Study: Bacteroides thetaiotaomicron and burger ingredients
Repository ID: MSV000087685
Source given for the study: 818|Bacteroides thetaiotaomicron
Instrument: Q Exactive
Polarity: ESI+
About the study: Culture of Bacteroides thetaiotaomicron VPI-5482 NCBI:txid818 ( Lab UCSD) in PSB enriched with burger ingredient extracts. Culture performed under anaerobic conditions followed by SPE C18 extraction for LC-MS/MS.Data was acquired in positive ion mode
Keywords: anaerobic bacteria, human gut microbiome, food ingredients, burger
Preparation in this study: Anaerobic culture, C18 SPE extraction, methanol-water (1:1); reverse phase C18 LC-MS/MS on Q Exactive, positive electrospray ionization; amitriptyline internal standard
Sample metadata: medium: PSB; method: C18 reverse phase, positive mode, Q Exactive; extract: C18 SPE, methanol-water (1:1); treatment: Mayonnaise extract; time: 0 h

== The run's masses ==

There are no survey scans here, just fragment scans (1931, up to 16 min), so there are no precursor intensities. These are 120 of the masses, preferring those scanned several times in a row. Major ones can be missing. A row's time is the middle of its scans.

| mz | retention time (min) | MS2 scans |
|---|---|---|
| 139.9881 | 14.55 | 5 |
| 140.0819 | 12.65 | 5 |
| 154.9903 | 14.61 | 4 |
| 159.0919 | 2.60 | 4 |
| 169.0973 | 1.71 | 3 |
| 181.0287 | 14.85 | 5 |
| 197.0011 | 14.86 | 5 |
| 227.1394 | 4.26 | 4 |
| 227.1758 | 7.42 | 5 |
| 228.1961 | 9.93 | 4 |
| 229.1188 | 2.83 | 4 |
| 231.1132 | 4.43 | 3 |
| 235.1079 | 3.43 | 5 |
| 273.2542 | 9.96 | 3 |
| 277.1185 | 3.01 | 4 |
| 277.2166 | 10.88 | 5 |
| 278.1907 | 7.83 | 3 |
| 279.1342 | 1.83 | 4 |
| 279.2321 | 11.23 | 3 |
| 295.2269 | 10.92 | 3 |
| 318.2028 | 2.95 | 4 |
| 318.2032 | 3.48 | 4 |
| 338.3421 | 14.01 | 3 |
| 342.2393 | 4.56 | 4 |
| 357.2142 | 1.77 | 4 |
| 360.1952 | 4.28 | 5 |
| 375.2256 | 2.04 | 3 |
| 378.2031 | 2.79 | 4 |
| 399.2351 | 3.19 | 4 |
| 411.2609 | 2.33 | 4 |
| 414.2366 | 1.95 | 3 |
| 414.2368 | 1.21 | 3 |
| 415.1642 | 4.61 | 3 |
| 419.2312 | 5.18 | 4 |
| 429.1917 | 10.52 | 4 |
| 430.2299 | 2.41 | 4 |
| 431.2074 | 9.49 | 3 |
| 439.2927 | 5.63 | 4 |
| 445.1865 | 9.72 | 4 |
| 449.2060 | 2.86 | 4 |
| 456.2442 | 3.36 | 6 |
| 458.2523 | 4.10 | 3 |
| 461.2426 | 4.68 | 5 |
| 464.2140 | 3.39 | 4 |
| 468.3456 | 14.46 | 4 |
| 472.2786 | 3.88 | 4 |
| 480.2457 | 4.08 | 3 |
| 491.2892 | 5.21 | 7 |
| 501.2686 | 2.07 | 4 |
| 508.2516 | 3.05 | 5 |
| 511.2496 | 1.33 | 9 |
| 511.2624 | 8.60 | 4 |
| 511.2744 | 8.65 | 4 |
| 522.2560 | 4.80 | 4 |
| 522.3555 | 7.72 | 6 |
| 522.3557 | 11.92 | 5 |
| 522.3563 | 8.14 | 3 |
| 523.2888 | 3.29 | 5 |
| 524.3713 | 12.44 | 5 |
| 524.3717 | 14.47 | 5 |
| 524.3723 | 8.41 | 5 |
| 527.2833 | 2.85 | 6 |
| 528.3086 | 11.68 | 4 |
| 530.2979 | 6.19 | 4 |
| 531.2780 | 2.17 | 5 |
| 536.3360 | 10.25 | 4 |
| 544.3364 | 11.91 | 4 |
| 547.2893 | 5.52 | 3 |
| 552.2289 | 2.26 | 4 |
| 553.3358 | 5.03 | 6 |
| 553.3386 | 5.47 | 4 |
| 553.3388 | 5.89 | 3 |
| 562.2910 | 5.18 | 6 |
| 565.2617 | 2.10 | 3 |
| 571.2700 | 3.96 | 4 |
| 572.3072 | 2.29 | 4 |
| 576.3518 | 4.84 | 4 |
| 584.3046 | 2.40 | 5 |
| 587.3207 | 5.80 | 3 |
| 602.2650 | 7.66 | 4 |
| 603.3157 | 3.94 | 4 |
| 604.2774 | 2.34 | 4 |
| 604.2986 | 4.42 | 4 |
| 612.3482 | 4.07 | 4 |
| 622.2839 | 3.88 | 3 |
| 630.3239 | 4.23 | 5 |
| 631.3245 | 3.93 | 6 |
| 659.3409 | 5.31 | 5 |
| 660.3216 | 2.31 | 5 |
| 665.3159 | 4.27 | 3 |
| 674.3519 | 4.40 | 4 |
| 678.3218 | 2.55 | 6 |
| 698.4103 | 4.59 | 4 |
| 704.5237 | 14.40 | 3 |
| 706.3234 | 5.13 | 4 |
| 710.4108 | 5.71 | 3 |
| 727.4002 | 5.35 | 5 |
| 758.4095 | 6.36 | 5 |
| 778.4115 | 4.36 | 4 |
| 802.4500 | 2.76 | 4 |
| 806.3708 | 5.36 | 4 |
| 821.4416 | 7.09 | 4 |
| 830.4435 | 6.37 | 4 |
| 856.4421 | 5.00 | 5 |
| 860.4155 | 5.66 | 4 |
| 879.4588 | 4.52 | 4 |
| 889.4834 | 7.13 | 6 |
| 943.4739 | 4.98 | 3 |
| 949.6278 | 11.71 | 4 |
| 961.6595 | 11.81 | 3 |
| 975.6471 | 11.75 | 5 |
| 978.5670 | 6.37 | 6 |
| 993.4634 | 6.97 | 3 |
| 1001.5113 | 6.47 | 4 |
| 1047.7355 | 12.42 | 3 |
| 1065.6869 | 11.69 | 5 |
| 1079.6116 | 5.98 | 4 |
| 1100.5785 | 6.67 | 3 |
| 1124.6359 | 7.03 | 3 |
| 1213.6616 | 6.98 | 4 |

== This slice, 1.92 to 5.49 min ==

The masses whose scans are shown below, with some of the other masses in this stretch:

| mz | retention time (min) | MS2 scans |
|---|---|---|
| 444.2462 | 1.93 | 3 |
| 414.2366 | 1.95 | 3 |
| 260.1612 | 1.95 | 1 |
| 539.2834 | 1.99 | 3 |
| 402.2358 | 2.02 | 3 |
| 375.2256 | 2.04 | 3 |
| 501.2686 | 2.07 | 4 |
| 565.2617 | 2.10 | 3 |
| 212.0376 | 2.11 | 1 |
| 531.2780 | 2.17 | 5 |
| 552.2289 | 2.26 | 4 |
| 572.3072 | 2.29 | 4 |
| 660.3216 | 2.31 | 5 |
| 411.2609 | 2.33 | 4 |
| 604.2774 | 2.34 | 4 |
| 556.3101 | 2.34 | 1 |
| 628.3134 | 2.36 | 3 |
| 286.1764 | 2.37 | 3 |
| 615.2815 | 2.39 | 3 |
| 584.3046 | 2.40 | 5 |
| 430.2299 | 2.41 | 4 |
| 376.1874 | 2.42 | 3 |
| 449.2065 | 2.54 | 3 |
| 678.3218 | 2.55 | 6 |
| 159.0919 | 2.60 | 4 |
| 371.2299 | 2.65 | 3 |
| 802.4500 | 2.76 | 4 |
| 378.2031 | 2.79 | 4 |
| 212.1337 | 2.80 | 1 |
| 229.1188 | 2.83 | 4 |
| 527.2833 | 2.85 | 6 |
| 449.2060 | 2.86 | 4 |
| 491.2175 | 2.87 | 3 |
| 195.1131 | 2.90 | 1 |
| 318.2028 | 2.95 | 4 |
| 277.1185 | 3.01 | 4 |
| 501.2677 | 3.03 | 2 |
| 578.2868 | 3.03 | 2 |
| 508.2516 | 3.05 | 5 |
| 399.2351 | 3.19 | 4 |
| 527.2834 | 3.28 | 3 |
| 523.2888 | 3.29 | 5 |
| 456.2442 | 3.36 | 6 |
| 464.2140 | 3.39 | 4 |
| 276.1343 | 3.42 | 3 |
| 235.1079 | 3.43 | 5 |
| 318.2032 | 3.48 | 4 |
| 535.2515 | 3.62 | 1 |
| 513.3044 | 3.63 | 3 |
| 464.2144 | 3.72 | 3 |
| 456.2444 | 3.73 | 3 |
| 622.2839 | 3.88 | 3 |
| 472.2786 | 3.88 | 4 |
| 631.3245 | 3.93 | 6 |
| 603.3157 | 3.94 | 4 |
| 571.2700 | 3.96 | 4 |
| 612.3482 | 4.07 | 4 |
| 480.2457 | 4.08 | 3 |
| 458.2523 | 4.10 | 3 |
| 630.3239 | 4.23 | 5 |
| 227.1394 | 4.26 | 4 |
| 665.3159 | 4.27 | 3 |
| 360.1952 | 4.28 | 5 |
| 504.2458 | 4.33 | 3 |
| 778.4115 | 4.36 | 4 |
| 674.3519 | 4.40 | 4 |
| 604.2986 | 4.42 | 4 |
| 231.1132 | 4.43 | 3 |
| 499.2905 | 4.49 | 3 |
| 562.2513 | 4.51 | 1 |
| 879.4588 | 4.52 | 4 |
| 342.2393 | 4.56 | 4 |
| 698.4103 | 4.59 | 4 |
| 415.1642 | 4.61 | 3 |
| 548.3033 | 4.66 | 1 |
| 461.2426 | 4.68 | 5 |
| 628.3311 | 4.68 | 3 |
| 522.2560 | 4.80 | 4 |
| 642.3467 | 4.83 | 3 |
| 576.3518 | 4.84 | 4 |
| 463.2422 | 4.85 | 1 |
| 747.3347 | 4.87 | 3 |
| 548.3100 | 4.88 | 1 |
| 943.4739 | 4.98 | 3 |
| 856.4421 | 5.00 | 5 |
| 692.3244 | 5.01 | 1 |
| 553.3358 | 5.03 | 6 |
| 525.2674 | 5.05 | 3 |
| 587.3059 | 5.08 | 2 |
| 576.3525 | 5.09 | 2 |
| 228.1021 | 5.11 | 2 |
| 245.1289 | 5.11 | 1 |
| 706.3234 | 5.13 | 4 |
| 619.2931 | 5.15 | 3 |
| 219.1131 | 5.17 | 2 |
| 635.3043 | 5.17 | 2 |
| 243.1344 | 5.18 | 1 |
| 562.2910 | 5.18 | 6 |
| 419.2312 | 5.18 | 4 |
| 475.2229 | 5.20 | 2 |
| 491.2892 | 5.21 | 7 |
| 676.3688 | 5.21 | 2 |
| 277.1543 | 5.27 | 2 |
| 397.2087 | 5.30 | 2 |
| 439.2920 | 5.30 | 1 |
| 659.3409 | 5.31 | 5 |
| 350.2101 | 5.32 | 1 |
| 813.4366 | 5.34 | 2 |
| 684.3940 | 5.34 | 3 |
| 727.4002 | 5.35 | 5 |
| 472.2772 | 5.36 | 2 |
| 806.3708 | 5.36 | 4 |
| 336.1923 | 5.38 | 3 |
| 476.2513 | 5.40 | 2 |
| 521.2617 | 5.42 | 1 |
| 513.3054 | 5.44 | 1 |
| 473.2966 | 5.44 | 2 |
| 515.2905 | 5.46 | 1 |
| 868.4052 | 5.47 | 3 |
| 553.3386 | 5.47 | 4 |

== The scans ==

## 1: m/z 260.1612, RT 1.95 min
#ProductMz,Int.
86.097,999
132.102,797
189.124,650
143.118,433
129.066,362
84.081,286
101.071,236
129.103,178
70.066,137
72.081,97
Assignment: Level 3: related to the [M+H]+ ion of Gly-Ile, CCC(C)C(NC(=O)CN)C(=O)O, with +C3H5NO (+71.0371 Da). Likely C11H21N3O4, observed as [M+H]+. Treat the relationship as a lead only.
Fragment ions:
- 70.066 C4H8N+
- 72.081 C4H10N+
- 84.081 C5H10N+
- 86.097 C5H12N+
- 129.103 C6H13N2O+
- 132.102 C6H14NO2+
- 143.118 C7H15N2O+
- 189.124 C8H17N2O3+

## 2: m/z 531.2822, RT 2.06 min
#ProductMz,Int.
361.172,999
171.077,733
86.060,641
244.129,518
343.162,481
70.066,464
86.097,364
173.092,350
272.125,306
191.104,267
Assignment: Low-mass fragments fit 173.092 C7H13N2O3+, 171.077 C7H11N2O3+, 86.097 C5H12N+, 86.060 C4H8NO+, 70.066 C4H8N+. Possible markers: 86.097 (leucine or isoleucine immonium), 70.066 (proline immonium). Candidate ion formulas, none certain: C27H39N4O7+, score 0.15.

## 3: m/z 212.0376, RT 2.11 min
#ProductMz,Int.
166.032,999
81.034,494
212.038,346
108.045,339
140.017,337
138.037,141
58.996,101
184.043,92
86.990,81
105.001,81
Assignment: Composition C9H10NO3S+; not identified further. Likely class: Carboxylic acids and derivatives.
Possible structures for C9H11NO4S [M+H-H2O]+ (probability):
- O=C(O)C1CSC(c2ccc(CO)o2)N1 (in silico): 0.14
- 5-(furan-3-yl)-1-oxo-1,4-thiazinane-3-carboxylic acid, O=C(O)C1CS(=O)CC(c2ccoc2)N1: 0.03
- none of these: 0.83
Fragment ions:
- 58.996 C2H3S+
- 81.034 C5H5O+
- 86.990 C3H3OS+
- 105.001 C3H5O2S+
- 108.045 C6H6NO+
- 138.037 C7H8NS+
- 140.017 C6H6NOS+
- 166.032 C8H8NOS+
- 184.043 C8H10NO2S+
- 212.038 precursor

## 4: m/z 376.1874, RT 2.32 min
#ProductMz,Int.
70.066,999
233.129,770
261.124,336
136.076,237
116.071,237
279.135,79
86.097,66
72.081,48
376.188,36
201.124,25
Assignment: Likely formula C19H25N3O5 ([M+H]+, ion C19H26N3O5+).
Possible structures for C19H25N3O5 [M+H]+ (probability):
- Pro-Tyr-Pro, O=C(NC(Cc1ccc(O)cc1)C(=O)N1CCCC1C(=O)O)C1CCCN1: 0.46
- Tyr-Pro-Pro, NC(Cc1ccc(O)cc1)C(=O)N1CCCC1C(=O)N1CCCC1C(=O)O: 0.06
- none of these: 0.48
Fragment ions:
- 70.066 C4H8N+
- 72.081 C4H10N+
- 86.097 C5H12N+
- 116.071 C5H10NO2+
- 136.076 C8H10NO+
- 233.129 C13H17N2O2+
- 261.124 C14H17N2O3+
- 279.135 C14H19N2O4+
- 376.188 precursor

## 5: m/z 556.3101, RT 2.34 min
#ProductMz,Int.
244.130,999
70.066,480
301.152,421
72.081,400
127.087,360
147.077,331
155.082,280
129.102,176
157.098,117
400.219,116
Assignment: Likely formula C24H41N7O8 ([M+H]+, ion C24H42N7O8+).
Fragment ions:
- 70.066 C4H8N+
- 72.081 C4H10N+
- 127.087 C6H11N2O+
- 129.102 C6H13N2O+
- 147.077 C5H11N2O3+
- 155.082 C7H11N2O2+
- 157.098 C7H13N2O2+
- 244.130 C10H18N3O4+
- 301.152 C12H21N4O5+
- 400.219 C17H30N5O6+

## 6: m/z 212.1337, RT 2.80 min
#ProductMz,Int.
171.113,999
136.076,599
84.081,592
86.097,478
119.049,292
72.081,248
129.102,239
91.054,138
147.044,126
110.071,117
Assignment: Unassigned.

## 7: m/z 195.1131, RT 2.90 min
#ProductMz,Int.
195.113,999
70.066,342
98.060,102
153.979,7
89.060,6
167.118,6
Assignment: Likely formula C10H14N2O2 ([M+H]+, ion C10H15N2O2+).
Possible structures for C10H14N2O2 [M+H]+ (probability):
- O=C1C2CCCN2C(=O)C2CCCN12: 0.40
- none of these: 0.60
Fragment ions:
- 70.066 C4H8N+
- 98.060 C5H8NO+
- 195.113 precursor

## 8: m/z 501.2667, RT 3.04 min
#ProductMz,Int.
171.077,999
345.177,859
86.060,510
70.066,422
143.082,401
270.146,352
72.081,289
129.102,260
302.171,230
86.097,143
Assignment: Tentative composition C21H37N6O8+.
Fragment ions:
- 70.066 C4H8N+
- 72.081 C4H10N+
- 86.060 C4H8NO+
- 86.097 C5H12N+
- 129.102 C6H13N2O+
- 143.082 C6H11N2O2+
- 171.077 C7H11N2O3+
- 270.146 C12H20N3O4+
- 302.171 C13H24N3O5+
- 345.177 C14H25N4O6+

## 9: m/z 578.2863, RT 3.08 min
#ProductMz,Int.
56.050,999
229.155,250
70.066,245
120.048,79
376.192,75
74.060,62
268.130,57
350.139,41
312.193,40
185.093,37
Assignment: Likely formula C24H43N5O9S ([M+H]+, ion C24H44N5O9S+).
Possible structures for C24H43N5O9S [M+H]+ (probability):
- CC(C)CC(NC(=O)C1CCCN1C(=O)C(CCS(C)=O)NC(=O)C(NC(=O)C(N)C(C)O)C(C)O)C(=O)O (in silico): 0.10
- CCC(C)C(NC(=O)C1CCCN1C(=O)C(CCS(C)=O)NC(=O)C(NC(=O)C(N)C(C)O)C(C)O)C(=O)O (in silico): 0.03
- none of these: 0.87
Fragment ions:
- 56.050 C3H6N+
- 70.066 C4H8N+
- 74.060 C3H8NO+
- 120.048 C4H10NOS+
- 229.155 C11H21N2O3+
- 268.130 C12H18N3O4+
- 312.193 C15H26N3O4+
- 350.139 C13H24N3O6S+

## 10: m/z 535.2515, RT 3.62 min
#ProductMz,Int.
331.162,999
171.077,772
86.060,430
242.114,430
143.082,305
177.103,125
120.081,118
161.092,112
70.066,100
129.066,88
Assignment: Likely formula C24H34N6O8 ([M+H]+, ion C24H35N6O8+).
Possible structures for C24H34N6O8 [M+H]+ (probability):
- CC(NC(=O)C(C)NC(=O)CNC(=O)C1CC(O)CN1C(=O)C(Cc1ccccc1)NC(=O)CN)C(=O)O (in silico): 0.19
- none of these: 0.81
Fragment ions:
- 70.066 C4H8N+
- 86.060 C4H8NO+
- 120.081 C8H10N+
- 129.066 C5H9N2O2+
- 143.082 C6H11N2O2+
- 161.092 C6H13N2O3+
- 171.077 C7H11N2O3+
- 177.103 C10H13N2O+
- 242.114 C10H16N3O4+
- 331.162 C13H23N4O6+

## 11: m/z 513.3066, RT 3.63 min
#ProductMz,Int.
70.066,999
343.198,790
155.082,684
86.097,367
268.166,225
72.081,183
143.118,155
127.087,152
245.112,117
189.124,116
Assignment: Likely formula C23H40N6O7 ([M+H]+, ion C23H41N6O7+).
Fragment ions:
- 70.066 C4H8N+
- 72.081 C4H10N+
- 86.097 C5H12N+
- 127.087 C6H11N2O+
- 143.118 C7H15N2O+
- 155.082 C7H11N2O2+
- 189.124 C8H17N2O3+
- 245.112 C8H15N5O4+•
- 268.166 C13H22N3O3+
- 343.198 C15H27N4O5+

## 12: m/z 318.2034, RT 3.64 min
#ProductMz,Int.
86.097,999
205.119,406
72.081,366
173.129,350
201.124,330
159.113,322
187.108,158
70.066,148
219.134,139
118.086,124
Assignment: Likely formula C14H27N3O5 ([M+H]+, ion C14H28N3O5+).
Fragment ions:
- 70.066 C4H8N+
- 72.081 C4H10N+
- 86.097 C5H12N+
- 118.086 C5H12NO2+
- 159.113 C7H15N2O2+
- 173.129 C8H17N2O2+
- 187.108 C8H15N2O3+
- 201.124 C9H17N2O3+
- 205.119 C8H17N2O4+
- 219.134 C9H19N2O4+

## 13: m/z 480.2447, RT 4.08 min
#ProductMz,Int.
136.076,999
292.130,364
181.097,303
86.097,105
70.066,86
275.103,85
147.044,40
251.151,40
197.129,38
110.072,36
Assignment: Likely formula C22H33N5O7 ([M+H]+, ion C22H34N5O7+).
Fragment ions:
- 70.066 C4H8N+
- 86.097 C5H12N+
- 136.076 C8H10NO+
- 181.097 C9H13N2O2+
- 275.103 C14H15N2O4+
- 292.130 C14H18N3O4+

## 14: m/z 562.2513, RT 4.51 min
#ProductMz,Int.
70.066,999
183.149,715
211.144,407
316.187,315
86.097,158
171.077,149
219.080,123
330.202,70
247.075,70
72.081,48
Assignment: Likely formula C23H39N5O9S ([M+H]+, ion C23H40N5O9S+).
Possible structures for C23H39N5O9S [M+H]+ (probability):
- CSCCC(NC(=O)C(N)CC(=O)O)C(=O)N1CCCC1C(=O)NC(CC(C)C)C(=O)NC(CO)C(=O)O (in silico): 0.11
- none of these: 0.89
Fragment ions:
- 70.066 C4H8N+
- 72.081 C4H10N+
- 86.097 C5H12N+
- 171.077 C7H11N2O3+
- 183.149 C10H19N2O+
- 211.144 C11H19N2O2+
- 316.187 C14H26N3O5+
- 330.202 C15H28N3O5+

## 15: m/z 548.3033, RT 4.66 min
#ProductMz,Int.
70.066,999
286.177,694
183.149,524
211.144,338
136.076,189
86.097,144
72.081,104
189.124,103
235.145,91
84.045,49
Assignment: Tentative composition C25H43N5NaO7+. Another ion of the same compound would help confirm this.
Fragment ions:
- 70.066 C4H8N+
- 72.081 C4H10N+
- 84.045 C4H6NO+
- 86.097 C5H12N+
- 136.076 C8H10NO+
- 183.149 C10H19N2O+
- 189.124 C8H17N2O3+
- 211.144 C11H19N2O2+
- 235.145 C13H19N2O2+
- 286.177 C13H24N3O4+

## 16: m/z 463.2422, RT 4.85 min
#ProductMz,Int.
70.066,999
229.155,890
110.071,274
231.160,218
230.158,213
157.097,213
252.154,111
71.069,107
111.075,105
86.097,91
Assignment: Low-mass fragments fit 157.097 C7H13N2O2+, 110.071 C5H8N3+, 86.097 C5H12N+, 70.066 C4H8N+. Possible markers: 110.071 (histidine immonium), 70.066 (proline immonium).

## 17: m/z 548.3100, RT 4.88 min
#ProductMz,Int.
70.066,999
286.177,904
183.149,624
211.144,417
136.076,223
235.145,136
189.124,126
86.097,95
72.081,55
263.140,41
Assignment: Composition C27H42N5O7+; not identified further.
Fragment ions:
- 70.066 C4H8N+
- 72.081 C4H10N+
- 86.097 C5H12N+
- 136.076 C8H10NO+
- 183.149 C10H19N2O+
- 189.124 C8H17N2O3+
- 211.144 C11H19N2O2+
- 235.145 C13H19N2O2+
- 263.140 C14H19N2O3+
- 286.177 C13H24N3O4+

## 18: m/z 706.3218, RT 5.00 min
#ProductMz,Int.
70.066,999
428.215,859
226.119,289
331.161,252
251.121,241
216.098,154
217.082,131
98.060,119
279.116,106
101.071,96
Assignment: Likely formula C32H47N7O9S ([M+H]+, ion C32H48N7O9S+).
Possible structures for C32H47N7O9S [M+H]+ (probability):
- CSCCC(N)C(=O)NC(Cc1ccccc1)C(=O)N1CCCC1C(=O)N1CCCC1C(=O)NC(CCC(N)=O)C(=O)NC(CO)C(=O)O (in silico): 0.18
- none of these: 0.82
Fragment ions:
- 70.066 C4H8N+
- 98.060 C5H8NO+
- 101.071 C4H9N2O+
- 216.098 C8H14N3O4+
- 217.082 C8H13N2O5+
- 226.119 C10H16N3O3+
- 251.121 C13H19N2OS+
- 331.161 C13H23N4O6+
- 428.215 C18H30N5O7+

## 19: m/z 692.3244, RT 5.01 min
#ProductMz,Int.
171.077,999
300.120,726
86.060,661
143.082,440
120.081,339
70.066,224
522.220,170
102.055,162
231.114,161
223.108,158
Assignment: Likely formula C31H45N7O11 ([M+H]+, ion C31H46N7O11+).
Fragment ions:
- 70.066 C4H8N+
- 86.060 C4H8NO+
- 102.055 C4H8NO2+
- 120.081 C8H10N+
- 143.082 C6H11N2O2+
- 171.077 C7H11N2O3+
- 223.108 C11H15N2O3+
- 231.114 C13H15N2O2+
- 522.220 C23H32N5O9+

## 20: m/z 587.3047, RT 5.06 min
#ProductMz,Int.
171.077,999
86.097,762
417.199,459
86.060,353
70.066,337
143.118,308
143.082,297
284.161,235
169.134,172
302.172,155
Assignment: Likely formula C25H42N6O10 ([M+H]+, ion C25H43N6O10+).
Possible structures for C25H42N6O10 [M+H]+ (probability):
- CCC(C)C(NC(=O)CNC(=O)C1CC(O)CN1C(=O)C(NC(=O)CN)C(C)CC)C(=O)NC(CC(=O)O)C(=O)O (in silico): 0.10
- none of these: 0.90
Fragment ions:
- 70.066 C4H8N+
- 86.060 C4H8NO+
- 86.097 C5H12N+
- 143.082 C6H11N2O2+
- 143.118 C7H15N2O+
- 169.134 C9H17N2O+
- 171.077 C7H11N2O3+
- 284.161 C13H22N3O4+
- 302.172 C13H24N3O5+
- 417.199 C17H29N4O8+

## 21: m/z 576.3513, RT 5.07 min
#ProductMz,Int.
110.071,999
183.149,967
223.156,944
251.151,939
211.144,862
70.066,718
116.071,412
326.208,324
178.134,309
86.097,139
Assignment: Likely formula C28H45N7O6 ([M+H]+, ion C28H46N7O6+).
Fragment ions:
- 70.066 C4H8N+
- 86.097 C5H12N+
- 110.071 C5H8N3+
- 116.071 C5H10NO2+
- 178.134 C10H16N3+
- 183.149 C10H19N2O+
- 211.144 C11H19N2O2+
- 223.156 C11H19N4O+
- 251.151 C12H19N4O2+
- 326.208 C16H28N3O4+

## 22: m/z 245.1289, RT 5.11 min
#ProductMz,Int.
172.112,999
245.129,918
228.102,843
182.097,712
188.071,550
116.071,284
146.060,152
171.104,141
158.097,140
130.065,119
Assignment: Composition C14H17N2O2+; not identified further.
Fragment ions:
- 116.071 C5H10NO2+
- 130.065 C9H8N+
- 146.060 C9H8NO+
- 158.097 C11H12N+
- 171.104 C12H13N+•
- 172.112 C12H14N+
- 182.097 C13H12N+
- 188.071 C11H10NO2+
- 228.102 C14H14NO2+
- 245.129 precursor

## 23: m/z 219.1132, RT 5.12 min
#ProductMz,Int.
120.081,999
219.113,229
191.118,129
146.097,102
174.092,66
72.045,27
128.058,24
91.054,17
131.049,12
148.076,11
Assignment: Composition C12H15N2O2+; not identified further. Likely class: Carboxylic acids and derivatives.
Possible structures for C12H14N2O2 [M+H]+ (probability):
- Cyclo(L-Phe-Ala), CC1NC(=O)C(Cc2ccccc2)NC1=O: 0.46
- none of these: 0.54
Fragment ions:
- 120.081 C8H10N+
- 146.097 C10H12N+
- 174.092 C11H12NO+
- 191.118 C11H15N2O+
- 219.113 precursor

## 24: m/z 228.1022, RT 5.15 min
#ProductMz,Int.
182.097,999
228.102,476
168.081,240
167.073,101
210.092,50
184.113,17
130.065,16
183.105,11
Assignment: Composition C14H14NO2+; not identified further.
Fragment ions:
- 167.073 C12H9N+•
- 168.081 C12H10N+
- 182.097 C13H12N+
- 210.092 C14H12NO+
- 228.102 precursor

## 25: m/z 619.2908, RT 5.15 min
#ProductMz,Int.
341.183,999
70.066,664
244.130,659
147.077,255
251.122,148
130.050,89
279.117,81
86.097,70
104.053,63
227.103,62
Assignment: Likely formula C29H42N6O7S ([M+H]+, ion C29H43N6O7S+). Likely class: Polypeptides.
Possible structures for C29H42N6O7S [M+H]+ (probability):
- CSCCC(N)C(=O)NC(Cc1ccccc1)C(=O)N1CCCC1C(=O)N1CCCC1C(=O)NC(CCC(N)=O)C(=O)O (in silico): 0.23
- none of these: 0.77
Fragment ions:
- 70.066 C4H8N+
- 86.097 C5H12N+
- 104.053 C4H10NS+
- 130.050 C5H8NO3+
- 147.077 C5H11N2O3+
- 227.103 C10H15N2O4+
- 244.130 C10H18N3O4+
- 251.122 C13H19N2OS+
- 341.183 C15H25N4O5+

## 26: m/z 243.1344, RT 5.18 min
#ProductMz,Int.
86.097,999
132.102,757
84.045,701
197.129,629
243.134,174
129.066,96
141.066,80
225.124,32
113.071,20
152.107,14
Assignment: Likely formula C11H18N2O4 ([M+H]+, ion C11H19N2O4+). Likely class: Carboxylic acids and derivatives.
Possible structures for C11H18N2O4 [M+H]+ (probability):
- 3-(5-butan-2-yl-3,6-dioxopiperazin-2-yl)propanoic acid, CCC(C)C1NC(=O)C(CCC(=O)O)NC1=O: 0.07
- PyroglutamylIsoleucine, CCC(C)C(NC(=O)C1CCC(=O)N1)C(=O)O: 0.06
- Pyroglutamylleucine, CC(C)CC(NC(=O)C1CCC(=O)N1)C(=O)O: 0.05
- none of these: 0.82
Fragment ions:
- 84.045 C4H6NO+
- 86.097 C5H12N+
- 129.066 C5H9N2O2+
- 132.102 C6H14NO2+
- 141.066 C6H9N2O2+
- 197.129 C10H17N2O2+
- 243.134 precursor

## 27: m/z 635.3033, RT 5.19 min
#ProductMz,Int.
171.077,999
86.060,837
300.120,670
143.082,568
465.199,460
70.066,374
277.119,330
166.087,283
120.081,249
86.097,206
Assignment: Likely formula C29H42N6O10 ([M+H]+, ion C29H43N6O10+).
Possible structures for C29H42N6O10 [M+H]+ (probability):
- CCC(C)C(NC(=O)CN)C(=O)N1CC(O)CC1C(=O)NCC(=O)NC(CCC(=O)O)C(=O)NC(Cc1ccccc1)C(=O)O (in silico): 0.13
- CC(C)CC(NC(=O)CN)C(=O)N1CC(O)CC1C(=O)NCC(=O)NC(CCC(=O)O)C(=O)NC(Cc1ccccc1)C(=O)O (in silico): 0.06
- none of these: 0.81
Fragment ions:
- 70.066 C4H8N+
- 86.060 C4H8NO+
- 86.097 C5H12N+
- 120.081 C8H10N+
- 143.082 C6H11N2O2+
- 166.087 C9H12NO2+
- 171.077 C7H11N2O3+
- 300.120 C12H18N3O6+
- 465.199 C21H29N4O8+

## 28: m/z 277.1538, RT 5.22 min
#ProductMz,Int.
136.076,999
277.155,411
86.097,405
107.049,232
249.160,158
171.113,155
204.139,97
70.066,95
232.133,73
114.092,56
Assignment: Tentative composition C15H21N2O3+.
Fragment ions:
- 70.066 C4H8N+
- 86.097 C5H12N+
- 107.049 C7H7O+
- 114.092 C6H12NO+
- 136.076 C8H10NO+
- 171.113 C8H15N2O2+
- 204.139 C13H18NO+
- 232.133 C14H18NO2+
- 249.160 C14H21N2O2+
- 277.155 precursor

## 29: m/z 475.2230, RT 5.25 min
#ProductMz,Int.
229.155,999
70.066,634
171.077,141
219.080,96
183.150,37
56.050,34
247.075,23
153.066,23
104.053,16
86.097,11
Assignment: Composition C20H35N4O7S+; not identified further.
Fragment ions:
- 70.066 C4H8N+
- 171.077 C7H11N2O3+
- 229.155 C11H21N2O3+

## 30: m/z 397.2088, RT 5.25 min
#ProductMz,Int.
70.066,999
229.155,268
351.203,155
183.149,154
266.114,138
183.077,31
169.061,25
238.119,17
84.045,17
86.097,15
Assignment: Likely formula C18H28N4O6 ([M+H]+, ion C18H29N4O6+). Likely class: Polypeptides.
Possible structures for C18H28N4O6 [M+H]+ (probability):
- CCC(C)C(NC(=O)C1CCCN1C(=O)CNC(=O)C1CCC(=O)N1)C(=O)O (in silico): 0.11
- CC(C)CC(NC(=O)C1CCCN1C(=O)CNC(=O)C1CCC(=O)N1)C(=O)O (in silico): 0.03
- none of these: 0.86
Fragment ions:
- 70.066 C4H8N+
- 183.149 C10H19N2O+
- 229.155 C11H21N2O3+
- 266.114 C12H16N3O4+
- 351.203 C17H27N4O4+

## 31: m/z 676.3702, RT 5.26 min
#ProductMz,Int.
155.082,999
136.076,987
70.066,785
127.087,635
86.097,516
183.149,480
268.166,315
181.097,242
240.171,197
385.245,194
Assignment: Likely formula C32H49N7O9 ([M+H]+, ion C32H50N7O9+).
Fragment ions:
- 70.066 C4H8N+
- 86.097 C5H12N+
- 127.087 C6H11N2O+
- 136.076 C8H10NO+
- 155.082 C7H11N2O2+
- 181.097 C9H13N2O2+
- 183.149 C10H19N2O+
- 240.171 C12H22N3O2+
- 268.166 C13H22N3O3+

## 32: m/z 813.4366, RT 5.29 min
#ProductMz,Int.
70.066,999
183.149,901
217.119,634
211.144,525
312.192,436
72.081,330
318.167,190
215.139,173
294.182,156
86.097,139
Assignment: Likely formula C36H60N8O13 ([M+H]+, ion C36H61N8O13+). Likely class: Polypeptides.
Fragment ions:
- 70.066 C4H8N+
- 72.081 C4H10N+
- 86.097 C5H12N+
- 183.149 C10H19N2O+
- 211.144 C11H19N2O2+
- 215.139 C10H19N2O3+
- 217.119 C9H17N2O4+
- 294.182 C15H24N3O3+

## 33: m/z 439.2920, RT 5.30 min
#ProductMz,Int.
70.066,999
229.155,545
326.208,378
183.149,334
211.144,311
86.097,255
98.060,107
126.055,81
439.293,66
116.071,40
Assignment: Likely formula C22H38N4O5 ([M+H]+, ion C22H39N4O5+).
Possible structures for C22H38N4O5 [M+H]+ (probability):
- CC(C)CC(N)C(=O)N1CCCC1C(=O)N1CCCC1C(=O)NC(CC(C)C)C(=O)O: 0.04
- CCC(C)C(NC(=O)C1CCCN1C(=O)C1CCCN1C(=O)C(N)CC(C)C)C(=O)O (in silico): 0.04
- CCC(C)C(N)C(=O)N1CCCC1C(=O)N1CCCC1C(=O)NC(C(=O)O)C(C)CC (in silico): 0.03
- CCC(C)C(N)C(=O)N1CCCC1C(=O)N1CCCC1C(=O)NC(CC(C)C)C(=O)O (in silico): 0.03
- none of these: 0.86
Fragment ions:
- 70.066 C4H8N+
- 86.097 C5H12N+
- 98.060 C5H8NO+
- 116.071 C5H10NO2+
- 126.055 C6H8NO2+
- 183.149 C10H19N2O+
- 211.144 C11H19N2O2+
- 229.155 C11H21N2O3+
- 326.208 C16H28N3O4+
- 439.293 precursor

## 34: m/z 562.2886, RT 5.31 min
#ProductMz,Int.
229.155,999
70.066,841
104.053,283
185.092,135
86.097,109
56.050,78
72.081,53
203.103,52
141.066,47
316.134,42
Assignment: Likely formula C24H43N5O8S ([M+H]+, ion C24H44N5O8S+).
Possible structures for C24H43N5O8S [M+H]+ (probability):
- CSCCC(NC(=O)C(NC(=O)C(N)C(C)O)C(C)O)C(=O)N1CCCC1C(=O)NC(CC(C)C)C(=O)O (in silico): 0.07
- CCC(C)C(NC(=O)C1CCCN1C(=O)C(CCSC)NC(=O)C(NC(=O)C(N)C(C)O)C(C)O)C(=O)O (in silico): 0.05
- none of these: 0.88
Fragment ions:
- 56.050 C3H6N+
- 70.066 C4H8N+
- 72.081 C4H10N+
- 86.097 C5H12N+
- 104.053 C4H10NS+
- 141.066 C6H9N2O2+
- 185.092 C8H13N2O3+
- 203.103 C8H15N2O4+
- 229.155 C11H21N2O3+

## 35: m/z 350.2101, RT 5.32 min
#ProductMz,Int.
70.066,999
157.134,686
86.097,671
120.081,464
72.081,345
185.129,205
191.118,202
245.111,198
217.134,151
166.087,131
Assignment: Likely formula C18H27N3O4 ([M+H]+, ion C18H28N3O4+).
Possible structures for C18H27N3O4 [M+H]+ (probability):
- Leu-Ala-Phe, CC(C)CC(N)C(=O)NC(C)C(=O)NC(Cc1ccccc1)C(=O)O: 0.08
- Ala-Ile-Phe, CCC(C)C(NC(=O)C(C)N)C(=O)NC(Cc1ccccc1)C(=O)O: 0.04
- none of these: 0.88
Fragment ions:
- 70.066 C4H8N+
- 72.081 C4H10N+
- 86.097 C5H12N+
- 120.081 C8H10N+
- 157.134 C8H17N2O+
- 166.087 C9H12NO2+
- 185.129 C9H17N2O2+
- 191.118 C11H15N2O+
- 217.134 C13H17N2O+

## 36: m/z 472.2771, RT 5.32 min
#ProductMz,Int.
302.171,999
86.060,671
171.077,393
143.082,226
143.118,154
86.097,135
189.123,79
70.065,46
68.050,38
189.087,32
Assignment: Likely formula C21H37N5O7 ([M+H]+, ion C21H38N5O7+). Likely class: Carboxylic acids and derivatives.
Fragment ions:
- 70.065 C4H8N+
- 86.060 C4H8NO+
- 86.097 C5H12N+
- 143.082 C6H11N2O2+
- 143.118 C7H15N2O+
- 171.077 C7H11N2O3+
- 189.123 C8H17N2O3+
- 302.171 C13H24N3O5+

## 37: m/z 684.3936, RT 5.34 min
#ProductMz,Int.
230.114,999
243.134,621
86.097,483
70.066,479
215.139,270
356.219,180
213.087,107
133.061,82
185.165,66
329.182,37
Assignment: Likely formula C31H53N7O10 ([M+H]+, ion C31H54N7O10+). Likely class: Carboxylic acids and derivatives.
Fragment ions:
- 70.066 C4H8N+
- 86.097 C5H12N+
- 133.061 C4H9N2O3+
- 185.165 C10H21N2O+
- 213.087 C9H13N2O4+
- 215.139 C10H19N2O3+
- 230.114 C9H16N3O4+
- 243.134 C11H19N2O4+

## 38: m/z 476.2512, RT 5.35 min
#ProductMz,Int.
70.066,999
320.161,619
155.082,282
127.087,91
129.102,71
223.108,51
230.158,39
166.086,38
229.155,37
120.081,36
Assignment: Likely formula C23H33N5O6 ([M+H]+, ion C23H34N5O6+).
Possible structures for C23H33N5O6 [M+H]+ (probability):
- CC(C)C(NC(=O)CN)C(=O)N1CCCC1C(=O)NCC(=O)NC(Cc1ccccc1)C(=O)O (in silico): 0.18
- none of these: 0.82
Fragment ions:
- 70.066 C4H8N+
- 127.087 C6H11N2O+
- 129.102 C6H13N2O+
- 155.082 C7H11N2O2+
- 223.108 C11H15N2O3+
- 320.161 C16H22N3O4+

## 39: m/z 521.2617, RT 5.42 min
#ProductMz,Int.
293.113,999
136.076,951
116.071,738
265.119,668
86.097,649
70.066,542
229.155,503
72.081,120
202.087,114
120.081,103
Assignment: Likely formula C25H36N4O8 ([M+H]+, ion C25H37N4O8+).
Possible structures for C25H36N4O8 [M+H]+ (probability):
- CCC(C)C(NC(=O)C(CCC(=O)O)NC(=O)C(N)Cc1ccc(O)cc1)C(=O)N1CCCC1C(=O)O (in silico): 0.08
- CC(C)CC(NC(=O)C(CCC(=O)O)NC(=O)C(N)Cc1ccc(O)cc1)C(=O)N1CCCC1C(=O)O (in silico): 0.07
- none of these: 0.85
Fragment ions:
- 70.066 C4H8N+
- 72.081 C4H10N+
- 86.097 C5H12N+
- 116.071 C5H10NO2+
- 120.081 C8H10N+
- 136.076 C8H10NO+
- 202.087 C12H12NO2+
- 229.155 C11H21N2O3+
- 265.119 C13H17N2O4+
- 293.113 C14H17N2O5+

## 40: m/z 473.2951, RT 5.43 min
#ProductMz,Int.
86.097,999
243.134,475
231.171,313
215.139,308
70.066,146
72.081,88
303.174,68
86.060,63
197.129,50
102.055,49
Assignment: Likely formula C22H40N4O7 ([M+H]+, ion C22H41N4O7+).
Fragment ions:
- 70.066 C4H8N+
- 72.081 C4H10N+
- 86.060 C4H8NO+
- 86.097 C5H12N+
- 102.055 C4H8NO2+
- 197.129 C10H17N2O2+
- 215.139 C10H19N2O3+
- 231.171 C11H23N2O3+
- 243.134 C11H19N2O4+

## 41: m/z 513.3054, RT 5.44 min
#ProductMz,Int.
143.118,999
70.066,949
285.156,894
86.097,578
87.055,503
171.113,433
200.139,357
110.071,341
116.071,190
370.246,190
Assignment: Likely formula C23H40N6O7 ([M+H]+, ion C23H41N6O7+).
Fragment ions:
- 70.066 C4H8N+
- 86.097 C5H12N+
- 87.055 C3H7N2O+
- 110.071 C5H8N3+
- 116.071 C5H10NO2+
- 143.118 C7H15N2O+
- 171.113 C8H15N2O2+
- 200.139 C9H18N3O2+
- 285.156 C12H21N4O4+
- 370.246 C17H32N5O4+

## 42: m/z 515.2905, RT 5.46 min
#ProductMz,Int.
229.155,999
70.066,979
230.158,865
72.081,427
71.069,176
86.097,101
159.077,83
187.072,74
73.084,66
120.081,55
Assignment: Tentative composition C23H40N5O8+. The selected precursor is its M+1 isotope peak.

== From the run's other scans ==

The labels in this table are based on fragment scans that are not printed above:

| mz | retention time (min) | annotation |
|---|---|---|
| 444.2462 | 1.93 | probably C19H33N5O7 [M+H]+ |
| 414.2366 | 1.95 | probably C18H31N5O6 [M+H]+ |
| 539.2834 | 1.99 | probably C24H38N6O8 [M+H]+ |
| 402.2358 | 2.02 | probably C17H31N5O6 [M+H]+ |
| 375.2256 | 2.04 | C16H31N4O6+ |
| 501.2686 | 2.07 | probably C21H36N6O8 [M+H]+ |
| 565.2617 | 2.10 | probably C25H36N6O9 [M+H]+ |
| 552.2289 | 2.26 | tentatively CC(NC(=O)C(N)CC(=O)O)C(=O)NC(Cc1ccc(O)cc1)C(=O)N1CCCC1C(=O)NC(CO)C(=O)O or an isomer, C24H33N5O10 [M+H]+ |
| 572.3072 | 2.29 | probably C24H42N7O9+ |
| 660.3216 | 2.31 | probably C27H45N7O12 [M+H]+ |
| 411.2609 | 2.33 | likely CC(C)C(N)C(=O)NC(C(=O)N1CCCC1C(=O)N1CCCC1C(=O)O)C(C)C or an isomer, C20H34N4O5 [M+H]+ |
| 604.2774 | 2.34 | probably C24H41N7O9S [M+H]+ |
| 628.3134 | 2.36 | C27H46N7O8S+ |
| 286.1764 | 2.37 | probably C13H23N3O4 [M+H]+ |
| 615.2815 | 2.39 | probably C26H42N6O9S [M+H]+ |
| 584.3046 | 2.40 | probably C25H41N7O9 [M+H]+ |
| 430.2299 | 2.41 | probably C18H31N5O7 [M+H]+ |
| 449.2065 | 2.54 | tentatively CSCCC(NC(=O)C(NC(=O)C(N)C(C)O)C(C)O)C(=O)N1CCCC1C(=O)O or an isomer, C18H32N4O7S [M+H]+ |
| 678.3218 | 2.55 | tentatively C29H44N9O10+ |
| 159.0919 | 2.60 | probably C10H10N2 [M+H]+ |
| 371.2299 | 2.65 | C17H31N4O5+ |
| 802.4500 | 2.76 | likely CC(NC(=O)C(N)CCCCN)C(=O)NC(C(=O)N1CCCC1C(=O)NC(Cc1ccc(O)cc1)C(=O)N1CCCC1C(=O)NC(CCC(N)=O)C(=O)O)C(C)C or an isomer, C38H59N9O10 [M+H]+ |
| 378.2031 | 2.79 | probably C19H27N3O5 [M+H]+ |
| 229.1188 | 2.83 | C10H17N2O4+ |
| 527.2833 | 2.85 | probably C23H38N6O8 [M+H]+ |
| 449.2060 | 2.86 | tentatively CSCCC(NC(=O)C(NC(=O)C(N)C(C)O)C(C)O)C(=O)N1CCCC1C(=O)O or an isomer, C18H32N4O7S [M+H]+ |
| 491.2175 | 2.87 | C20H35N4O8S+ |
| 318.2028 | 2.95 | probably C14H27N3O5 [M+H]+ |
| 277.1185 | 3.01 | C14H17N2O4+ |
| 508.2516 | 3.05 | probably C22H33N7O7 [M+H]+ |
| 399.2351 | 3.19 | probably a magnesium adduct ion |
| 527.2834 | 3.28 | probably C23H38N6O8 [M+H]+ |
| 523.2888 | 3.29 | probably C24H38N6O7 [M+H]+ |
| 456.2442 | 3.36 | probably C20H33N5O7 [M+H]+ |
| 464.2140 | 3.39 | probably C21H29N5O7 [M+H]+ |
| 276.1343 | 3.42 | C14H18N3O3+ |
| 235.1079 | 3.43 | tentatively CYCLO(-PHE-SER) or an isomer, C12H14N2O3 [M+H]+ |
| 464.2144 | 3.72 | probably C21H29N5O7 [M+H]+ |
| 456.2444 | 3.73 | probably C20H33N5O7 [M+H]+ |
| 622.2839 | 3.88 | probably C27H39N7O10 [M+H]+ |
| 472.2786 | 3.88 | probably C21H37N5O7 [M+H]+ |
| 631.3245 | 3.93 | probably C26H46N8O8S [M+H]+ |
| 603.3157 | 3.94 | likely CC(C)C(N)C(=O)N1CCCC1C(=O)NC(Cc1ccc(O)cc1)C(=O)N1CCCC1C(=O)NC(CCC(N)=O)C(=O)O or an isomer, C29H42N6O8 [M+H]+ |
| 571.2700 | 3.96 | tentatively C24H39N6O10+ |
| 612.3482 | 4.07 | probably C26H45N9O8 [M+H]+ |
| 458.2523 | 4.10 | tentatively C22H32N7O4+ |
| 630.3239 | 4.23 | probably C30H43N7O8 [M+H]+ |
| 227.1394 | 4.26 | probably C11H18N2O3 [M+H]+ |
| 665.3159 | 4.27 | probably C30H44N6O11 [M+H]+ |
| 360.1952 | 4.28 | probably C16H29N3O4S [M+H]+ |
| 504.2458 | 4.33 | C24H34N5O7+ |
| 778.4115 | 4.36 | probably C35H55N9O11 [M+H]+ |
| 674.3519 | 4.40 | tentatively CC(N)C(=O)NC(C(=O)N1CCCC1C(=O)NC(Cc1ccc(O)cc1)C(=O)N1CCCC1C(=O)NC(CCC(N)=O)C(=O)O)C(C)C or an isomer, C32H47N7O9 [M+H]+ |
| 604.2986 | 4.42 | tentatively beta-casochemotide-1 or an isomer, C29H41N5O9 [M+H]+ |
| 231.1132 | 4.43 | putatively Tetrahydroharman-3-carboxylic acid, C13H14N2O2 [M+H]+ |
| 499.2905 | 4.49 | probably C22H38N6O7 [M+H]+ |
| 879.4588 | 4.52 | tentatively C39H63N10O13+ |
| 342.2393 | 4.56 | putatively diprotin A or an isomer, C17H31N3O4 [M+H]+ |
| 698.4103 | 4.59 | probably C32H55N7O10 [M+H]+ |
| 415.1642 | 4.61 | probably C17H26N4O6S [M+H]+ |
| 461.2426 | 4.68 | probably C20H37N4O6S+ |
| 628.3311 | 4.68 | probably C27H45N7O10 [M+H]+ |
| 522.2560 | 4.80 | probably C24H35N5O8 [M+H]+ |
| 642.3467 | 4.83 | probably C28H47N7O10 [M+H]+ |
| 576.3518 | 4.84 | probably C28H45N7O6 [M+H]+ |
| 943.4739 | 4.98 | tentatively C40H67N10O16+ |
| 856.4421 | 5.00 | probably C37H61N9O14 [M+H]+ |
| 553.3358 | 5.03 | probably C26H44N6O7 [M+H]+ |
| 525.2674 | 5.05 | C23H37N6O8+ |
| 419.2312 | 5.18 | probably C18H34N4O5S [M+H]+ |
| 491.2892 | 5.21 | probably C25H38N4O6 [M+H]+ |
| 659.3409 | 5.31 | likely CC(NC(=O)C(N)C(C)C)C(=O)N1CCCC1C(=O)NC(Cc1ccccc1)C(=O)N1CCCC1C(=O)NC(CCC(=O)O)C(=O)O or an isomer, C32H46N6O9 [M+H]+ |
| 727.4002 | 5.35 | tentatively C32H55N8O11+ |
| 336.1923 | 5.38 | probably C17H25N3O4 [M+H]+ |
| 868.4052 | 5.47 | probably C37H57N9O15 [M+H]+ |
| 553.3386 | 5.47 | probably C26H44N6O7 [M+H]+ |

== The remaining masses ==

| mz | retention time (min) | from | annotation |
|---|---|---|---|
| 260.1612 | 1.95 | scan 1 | probably C11H21N3O4 [M+H]+ |
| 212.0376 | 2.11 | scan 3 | C9H10NO3S+ |
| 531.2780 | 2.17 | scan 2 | unknown |
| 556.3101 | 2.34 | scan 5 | probably C24H41N7O8 [M+H]+ |
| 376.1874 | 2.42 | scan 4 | probably C19H25N3O5 [M+H]+ |
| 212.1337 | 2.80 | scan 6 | unknown |
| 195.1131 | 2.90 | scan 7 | probably C10H14N2O2 [M+H]+ |
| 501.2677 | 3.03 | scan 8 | tentatively C21H37N6O8+ |
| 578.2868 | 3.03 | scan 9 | probably C24H43N5O9S [M+H]+ |
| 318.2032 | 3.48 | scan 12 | probably C14H27N3O5 [M+H]+ |
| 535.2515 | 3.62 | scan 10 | probably C24H34N6O8 [M+H]+ |
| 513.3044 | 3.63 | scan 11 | probably C23H40N6O7 [M+H]+ |
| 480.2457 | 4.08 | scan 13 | probably C22H33N5O7 [M+H]+ |
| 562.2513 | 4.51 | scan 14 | probably C23H39N5O9S [M+H]+ |
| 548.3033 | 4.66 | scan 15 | tentatively C25H43N5NaO7+ |
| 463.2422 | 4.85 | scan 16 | unknown |
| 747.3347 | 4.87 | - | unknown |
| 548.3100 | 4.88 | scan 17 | C27H42N5O7+ |
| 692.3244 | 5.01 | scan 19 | probably C31H45N7O11 [M+H]+ |
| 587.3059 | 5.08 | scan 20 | probably C25H42N6O10 [M+H]+ |
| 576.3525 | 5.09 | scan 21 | probably C28H45N7O6 [M+H]+ |
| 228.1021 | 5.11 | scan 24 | C14H14NO2+ |
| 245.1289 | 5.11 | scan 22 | C14H17N2O2+ |
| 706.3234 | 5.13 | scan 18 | probably C32H47N7O9S [M+H]+ |
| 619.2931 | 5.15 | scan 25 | probably C29H42N6O7S [M+H]+ |
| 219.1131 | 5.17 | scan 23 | C12H15N2O2+ |
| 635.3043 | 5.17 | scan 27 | probably C29H42N6O10 [M+H]+ |
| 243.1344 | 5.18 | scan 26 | probably C11H18N2O4 [M+H]+ |
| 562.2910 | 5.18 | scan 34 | probably C24H43N5O8S [M+H]+ |
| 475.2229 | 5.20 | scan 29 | C20H35N4O7S+ |
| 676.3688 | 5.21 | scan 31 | probably C32H49N7O9 [M+H]+ |
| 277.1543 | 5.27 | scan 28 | tentatively C15H21N2O3+ |
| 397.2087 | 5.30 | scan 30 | probably C18H28N4O6 [M+H]+ |
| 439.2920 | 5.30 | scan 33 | probably C22H38N4O5 [M+H]+ |
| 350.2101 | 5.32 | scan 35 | probably C18H27N3O4 [M+H]+ |
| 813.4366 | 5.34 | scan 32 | probably C36H60N8O13 [M+H]+ |
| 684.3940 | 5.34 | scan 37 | probably C31H53N7O10 [M+H]+ |
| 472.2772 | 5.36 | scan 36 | probably C21H37N5O7 [M+H]+ |
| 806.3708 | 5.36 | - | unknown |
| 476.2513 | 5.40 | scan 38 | probably C23H33N5O6 [M+H]+ |
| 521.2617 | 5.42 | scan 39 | probably C25H36N4O8 [M+H]+ |
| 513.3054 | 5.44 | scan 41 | probably C23H40N6O7 [M+H]+ |
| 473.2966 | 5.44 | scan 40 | probably C22H40N4O7 [M+H]+ |
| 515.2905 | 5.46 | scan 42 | perhaps an isotope peak of C23H40N5O8+ |